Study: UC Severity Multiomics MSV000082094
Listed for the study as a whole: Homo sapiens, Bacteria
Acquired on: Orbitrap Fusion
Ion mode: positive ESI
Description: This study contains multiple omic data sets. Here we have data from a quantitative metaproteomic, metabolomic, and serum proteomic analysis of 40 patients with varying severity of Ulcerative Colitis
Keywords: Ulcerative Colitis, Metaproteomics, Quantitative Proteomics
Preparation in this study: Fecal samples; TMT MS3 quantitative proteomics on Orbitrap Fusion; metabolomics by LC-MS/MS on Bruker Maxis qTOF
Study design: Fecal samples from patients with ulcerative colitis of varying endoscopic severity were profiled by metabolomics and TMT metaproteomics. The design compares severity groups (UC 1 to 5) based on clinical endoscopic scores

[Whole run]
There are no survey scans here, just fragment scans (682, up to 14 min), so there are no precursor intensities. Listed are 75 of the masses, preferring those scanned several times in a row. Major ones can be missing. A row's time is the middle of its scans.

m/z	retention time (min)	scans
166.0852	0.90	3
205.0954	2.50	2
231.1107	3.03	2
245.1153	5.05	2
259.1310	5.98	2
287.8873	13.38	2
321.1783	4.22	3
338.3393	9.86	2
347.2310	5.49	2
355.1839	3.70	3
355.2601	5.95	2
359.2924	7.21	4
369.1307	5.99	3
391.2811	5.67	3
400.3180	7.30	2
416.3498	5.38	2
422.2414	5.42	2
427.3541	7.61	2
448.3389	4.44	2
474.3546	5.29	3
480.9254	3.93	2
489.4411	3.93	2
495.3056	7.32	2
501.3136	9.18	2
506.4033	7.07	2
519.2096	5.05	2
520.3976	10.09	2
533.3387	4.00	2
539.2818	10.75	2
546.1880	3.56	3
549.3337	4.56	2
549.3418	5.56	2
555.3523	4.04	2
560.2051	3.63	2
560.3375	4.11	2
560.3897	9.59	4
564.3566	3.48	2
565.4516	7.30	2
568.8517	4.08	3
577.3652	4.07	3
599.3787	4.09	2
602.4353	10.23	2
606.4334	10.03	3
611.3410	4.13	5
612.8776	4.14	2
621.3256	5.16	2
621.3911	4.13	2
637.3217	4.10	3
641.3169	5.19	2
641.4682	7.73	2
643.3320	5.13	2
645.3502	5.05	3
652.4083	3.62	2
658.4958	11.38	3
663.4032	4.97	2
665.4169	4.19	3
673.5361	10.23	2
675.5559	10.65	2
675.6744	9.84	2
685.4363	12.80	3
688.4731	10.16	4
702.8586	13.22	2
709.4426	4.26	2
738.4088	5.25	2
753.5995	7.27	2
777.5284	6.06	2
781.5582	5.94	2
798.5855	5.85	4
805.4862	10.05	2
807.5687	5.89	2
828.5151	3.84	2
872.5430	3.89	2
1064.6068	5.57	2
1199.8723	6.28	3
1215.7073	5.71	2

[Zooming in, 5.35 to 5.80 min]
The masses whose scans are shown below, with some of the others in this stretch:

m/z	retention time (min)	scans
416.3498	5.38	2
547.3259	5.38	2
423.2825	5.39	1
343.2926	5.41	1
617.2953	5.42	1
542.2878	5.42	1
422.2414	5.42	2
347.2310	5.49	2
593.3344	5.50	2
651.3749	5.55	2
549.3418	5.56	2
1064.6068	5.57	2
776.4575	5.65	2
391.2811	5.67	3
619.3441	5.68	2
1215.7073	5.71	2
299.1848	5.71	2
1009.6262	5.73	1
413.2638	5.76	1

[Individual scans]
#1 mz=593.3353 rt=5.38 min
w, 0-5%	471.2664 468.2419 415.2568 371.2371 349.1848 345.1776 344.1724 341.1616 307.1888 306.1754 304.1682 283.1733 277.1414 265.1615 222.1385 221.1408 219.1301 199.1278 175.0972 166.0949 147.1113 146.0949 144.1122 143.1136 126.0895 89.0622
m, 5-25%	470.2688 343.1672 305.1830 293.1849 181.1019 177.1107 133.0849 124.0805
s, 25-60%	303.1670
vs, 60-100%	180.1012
[M+H]+ of C33H44N4O6; best candidate, uncertain: Urobilinogen, CCC1=C(C)C(Cc2[nH]c(Cc3[nH]c(CC4NC(=O)C(C)=C4CC)c(C)c3CCC(=O)O)c(CCC(=O)O)c2C)NC1=O. Class: Tetrapyrroles and derivatives.
Assigned peaks: m/z 180.1012 C10H14NO2+ | m/z 293.1849 C16H25N2O3+ | m/z 343.1672 C24H23O2+ | m/z 470.2688 C31H36NO3+
Structure candidates for C33H44N4O6 [M+H]+, most likely first: Urobilinogen, CCC1=C(C)C(Cc2[nH]c(Cc3[nH]c(CC4NC(=O)C(C)=C4CC)c(C)c3CCC(=O)O)c(CCC(=O)O)c2C)NC1=O: 0.54 | CCC1=C(C)C(Cc2[nH]c(Cc3[nH]c(CC4NC(=O)C(CC)=C4C)c(C)c3CCC(=O)O)c(CCC(=O)O)c2C)NC1=O: 0.08 | other: 0.38

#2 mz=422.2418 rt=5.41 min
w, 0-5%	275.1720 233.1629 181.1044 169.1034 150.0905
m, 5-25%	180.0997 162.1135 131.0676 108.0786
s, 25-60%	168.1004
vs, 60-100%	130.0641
Likely formula C25H31N3O3 ([M+H]+, ion C25H32N3O3+).
Assigned peaks: m/z 130.0641 C9H8N+ | m/z 168.1004 C9H14NO2+ | m/z 180.0997 C10H14NO2+

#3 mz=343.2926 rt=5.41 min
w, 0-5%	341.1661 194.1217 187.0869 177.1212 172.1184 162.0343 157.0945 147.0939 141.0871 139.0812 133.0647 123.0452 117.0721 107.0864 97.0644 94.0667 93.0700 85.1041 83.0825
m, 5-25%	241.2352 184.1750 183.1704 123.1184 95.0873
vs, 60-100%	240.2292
Ion formula probably C19H39N2O3+. Class: Carboxylic acids and derivatives. A better scan would help confirm this.
Assigned peaks: m/z 93.0700 C7H9+ | m/z 240.2292 C15H30NO+

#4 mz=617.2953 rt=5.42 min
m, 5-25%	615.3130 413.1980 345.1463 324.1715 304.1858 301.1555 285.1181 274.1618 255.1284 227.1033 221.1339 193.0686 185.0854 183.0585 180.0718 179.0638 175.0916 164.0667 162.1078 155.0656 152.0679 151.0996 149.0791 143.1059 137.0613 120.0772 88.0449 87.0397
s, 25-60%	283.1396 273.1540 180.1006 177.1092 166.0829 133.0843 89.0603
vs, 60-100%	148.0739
By mass alone: 89.0603 C4H9O2+. Commonly read as 89.0603 (polyethylene glycol unit), though other structures fit.

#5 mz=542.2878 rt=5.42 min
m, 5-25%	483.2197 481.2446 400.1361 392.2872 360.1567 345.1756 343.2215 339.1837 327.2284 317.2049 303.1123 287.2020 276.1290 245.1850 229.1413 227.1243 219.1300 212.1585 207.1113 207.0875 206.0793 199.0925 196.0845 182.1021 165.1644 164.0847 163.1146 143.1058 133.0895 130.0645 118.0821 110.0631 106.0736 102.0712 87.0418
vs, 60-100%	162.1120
By mass alone: 165.1644 C12H21+, 130.0645 C9H8N+.

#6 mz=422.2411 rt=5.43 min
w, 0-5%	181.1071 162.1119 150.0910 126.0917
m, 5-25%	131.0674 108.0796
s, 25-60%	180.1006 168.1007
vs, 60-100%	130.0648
Likely formula C25H31N3O3 ([M+H]+, ion C25H32N3O3+).
Assigned peaks: m/z 108.0796 C7H10N+ | m/z 130.0648 C9H8N+ | m/z 150.0910 C9H12NO+ | m/z 162.1119 C7H16NO3+ | m/z 168.1007 C9H14NO2+ | m/z 180.1006 C10H14NO2+

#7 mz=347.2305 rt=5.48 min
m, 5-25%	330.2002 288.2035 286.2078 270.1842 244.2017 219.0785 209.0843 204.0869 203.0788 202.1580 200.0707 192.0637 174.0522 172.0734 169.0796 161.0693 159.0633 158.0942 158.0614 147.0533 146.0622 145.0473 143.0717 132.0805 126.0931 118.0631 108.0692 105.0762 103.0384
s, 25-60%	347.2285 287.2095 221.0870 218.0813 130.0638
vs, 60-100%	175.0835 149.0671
Losses from the precursor: C2H4O2 to 287.2095. By mass alone: 132.0805 C9H10N+, 103.0384 C4H7O3+.

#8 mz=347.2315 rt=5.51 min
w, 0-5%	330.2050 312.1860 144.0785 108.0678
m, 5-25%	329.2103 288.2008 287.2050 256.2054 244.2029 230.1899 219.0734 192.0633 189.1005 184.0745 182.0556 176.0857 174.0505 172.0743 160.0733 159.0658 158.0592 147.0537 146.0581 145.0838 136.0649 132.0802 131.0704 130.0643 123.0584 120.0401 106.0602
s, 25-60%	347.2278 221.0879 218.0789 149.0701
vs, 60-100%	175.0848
Likely formula C20H30N2O3 ([M+H]+, ion C20H31N2O3+).
Assigned peaks: m/z 130.0643 C9H8N+ | m/z 132.0802 C9H10N+ | m/z 145.0838 C7H13O3+ | m/z 146.0581 C9H8NO+ | m/z 147.0537 C8H7N2O+ | m/z 149.0701 C8H9N2O+ | m/z 158.0592 C10H8NO+ | m/z 172.0743 C11H10NO+ | m/z 175.0848 C10H11N2O+ | m/z 189.1005 C11H13N2O+ | m/z 192.0633 C10H10NO3+ | m/z 218.0789 C12H12NO3+ | m/z 219.0734 C11H11N2O3+ | m/z 230.1899 C16H24N+ | m/z 256.2054 C18H26N+ | m/z 330.2050 C20H28NO3+ | m/z 347.2278 C20H31N2O3+ precursor

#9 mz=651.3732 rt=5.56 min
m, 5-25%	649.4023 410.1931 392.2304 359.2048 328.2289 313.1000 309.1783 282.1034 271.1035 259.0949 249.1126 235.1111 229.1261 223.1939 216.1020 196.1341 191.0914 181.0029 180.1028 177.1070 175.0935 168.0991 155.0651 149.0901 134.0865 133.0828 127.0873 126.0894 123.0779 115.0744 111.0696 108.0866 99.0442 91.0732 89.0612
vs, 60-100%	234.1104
By mass alone: 149.0901 C5H13N2O3+, 127.0873 C6H11N2O+.

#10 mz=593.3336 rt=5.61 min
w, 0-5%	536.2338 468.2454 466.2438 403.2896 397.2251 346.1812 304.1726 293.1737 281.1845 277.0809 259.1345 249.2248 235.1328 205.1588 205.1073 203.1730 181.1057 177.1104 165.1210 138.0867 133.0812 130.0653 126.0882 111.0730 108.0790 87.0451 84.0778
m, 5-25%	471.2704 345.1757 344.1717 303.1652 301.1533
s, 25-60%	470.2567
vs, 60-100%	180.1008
[M+H]+ of C33H44N4O6; best candidate, uncertain: Urobilinogen, CCC1=C(C)C(Cc2[nH]c(Cc3[nH]c(CC4NC(=O)C(C)=C4CC)c(C)c3CCC(=O)O)c(CCC(=O)O)c2C)NC1=O. Class: Tetrapyrroles and derivatives.
Assigned peaks: m/z 180.1008 C10H14NO2+ | m/z 301.1533 C17H21N2O3+ | m/z 303.1652 C12H23N4O5+ | m/z 345.1757 C14H25N4O6+ | m/z 468.2454 C26H34N3O5+
Structure candidates for C33H44N4O6 [M+H]+, most likely first: Urobilinogen, CCC1=C(C)C(Cc2[nH]c(Cc3[nH]c(CC4NC(=O)C(C)=C4CC)c(C)c3CCC(=O)O)c(CCC(=O)O)c2C)NC1=O: 0.53 | other: 0.47

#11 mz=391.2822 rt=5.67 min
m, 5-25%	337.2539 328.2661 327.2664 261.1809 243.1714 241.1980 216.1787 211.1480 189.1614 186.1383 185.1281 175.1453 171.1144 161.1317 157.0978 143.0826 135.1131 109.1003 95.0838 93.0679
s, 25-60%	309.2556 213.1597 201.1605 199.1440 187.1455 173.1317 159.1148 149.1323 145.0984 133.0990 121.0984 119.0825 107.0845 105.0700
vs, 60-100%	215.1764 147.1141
Ion formula C24H39O4+; adduct and structure open. Some main peaks are unassigned, so the spectrum may be mixed.

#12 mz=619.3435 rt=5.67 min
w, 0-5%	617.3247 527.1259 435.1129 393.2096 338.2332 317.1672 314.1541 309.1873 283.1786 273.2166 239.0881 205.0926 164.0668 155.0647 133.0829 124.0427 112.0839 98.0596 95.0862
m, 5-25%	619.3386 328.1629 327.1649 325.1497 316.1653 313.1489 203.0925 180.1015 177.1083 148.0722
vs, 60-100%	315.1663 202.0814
[M+Na]+ of C33H48N4O6; best candidate, uncertain: Stercobilinogen, CCC1C(=O)NC(Cc2[nH]c(Cc3[nH]c(CC4NC(=O)C(C)C4CC)c(C)c3CCC(=O)O)c(CCC(=O)O)c2C)C1C. Class: Tetrapyrroles and derivatives.
Assigned peaks: m/z 180.1015 C10H14NO2+ | m/z 203.0925 C10H11N4O+ | m/z 619.3386 C33H48N4NaO6+ precursor
Structure candidates for C33H48N4O6 [M+Na]+, most likely first: Stercobilinogen, CCC1C(=O)NC(Cc2[nH]c(Cc3[nH]c(CC4NC(=O)C(C)C4CC)c(C)c3CCC(=O)O)c(CCC(=O)O)c2C)C1C: 0.66 | other: 0.34

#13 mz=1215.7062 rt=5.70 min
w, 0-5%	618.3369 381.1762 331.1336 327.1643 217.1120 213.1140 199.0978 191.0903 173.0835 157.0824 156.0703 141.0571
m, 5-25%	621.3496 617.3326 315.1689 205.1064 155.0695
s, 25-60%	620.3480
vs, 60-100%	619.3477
Appears at about the same time as scan 12, and the two masses fit one molecule, C33H48N4O6, as [M+Na]+ there and [2M+Na]+ here. So this ion is probably C66H96N8NaO12+.

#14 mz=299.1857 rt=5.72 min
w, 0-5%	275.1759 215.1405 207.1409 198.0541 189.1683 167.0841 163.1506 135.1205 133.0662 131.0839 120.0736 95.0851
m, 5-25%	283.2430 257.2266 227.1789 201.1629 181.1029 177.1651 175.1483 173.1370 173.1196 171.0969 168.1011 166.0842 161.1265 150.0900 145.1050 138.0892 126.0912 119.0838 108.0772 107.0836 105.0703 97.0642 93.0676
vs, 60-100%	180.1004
Formula candidates: C17H23N4O+ 0.08. By mass alone: 105.0703 C8H9+.

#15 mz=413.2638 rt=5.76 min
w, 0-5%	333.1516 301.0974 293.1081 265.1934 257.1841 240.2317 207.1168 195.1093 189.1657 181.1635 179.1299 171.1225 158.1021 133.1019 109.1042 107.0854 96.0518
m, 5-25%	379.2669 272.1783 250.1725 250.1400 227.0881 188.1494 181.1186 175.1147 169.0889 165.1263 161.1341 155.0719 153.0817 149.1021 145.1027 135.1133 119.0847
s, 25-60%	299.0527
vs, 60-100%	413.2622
Ion formula probably C24H38NaO4+. A better scan would help confirm this.

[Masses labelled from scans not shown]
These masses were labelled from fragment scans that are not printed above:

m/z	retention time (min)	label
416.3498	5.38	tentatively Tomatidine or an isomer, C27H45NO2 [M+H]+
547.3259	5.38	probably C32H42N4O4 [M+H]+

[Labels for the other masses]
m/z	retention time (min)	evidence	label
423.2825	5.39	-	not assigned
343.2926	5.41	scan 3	tentatively C19H39N2O3+
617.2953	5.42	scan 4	not assigned
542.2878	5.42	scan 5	not assigned
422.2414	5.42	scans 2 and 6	probably C25H31N3O3 [M+H]+
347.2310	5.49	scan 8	probably C20H30N2O3 [M+H]+
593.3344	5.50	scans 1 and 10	tentatively Urobilinogen, C33H44N4O6 [M+H]+
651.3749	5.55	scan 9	not assigned
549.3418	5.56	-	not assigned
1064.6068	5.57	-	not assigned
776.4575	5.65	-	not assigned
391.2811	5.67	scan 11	probably C24H39O4+ (the spectrum may be mixed)
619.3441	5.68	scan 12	tentatively Stercobilinogen, C33H48N4O6 [M+Na]+
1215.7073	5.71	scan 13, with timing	probably [2M+Na]+ of the molecule that gives 619.3441 (tentatively Stercobilinogen)
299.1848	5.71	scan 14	not assigned
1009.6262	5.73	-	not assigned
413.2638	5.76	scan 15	tentatively C24H38NaO4+

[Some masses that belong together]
- At 5.68 min, 2 masses probably come from one molecule, tentatively Stercobilinogen (C33H48N4O6): 619.3441 [M+Na]+ and 1215.7073 [2M+Na]+.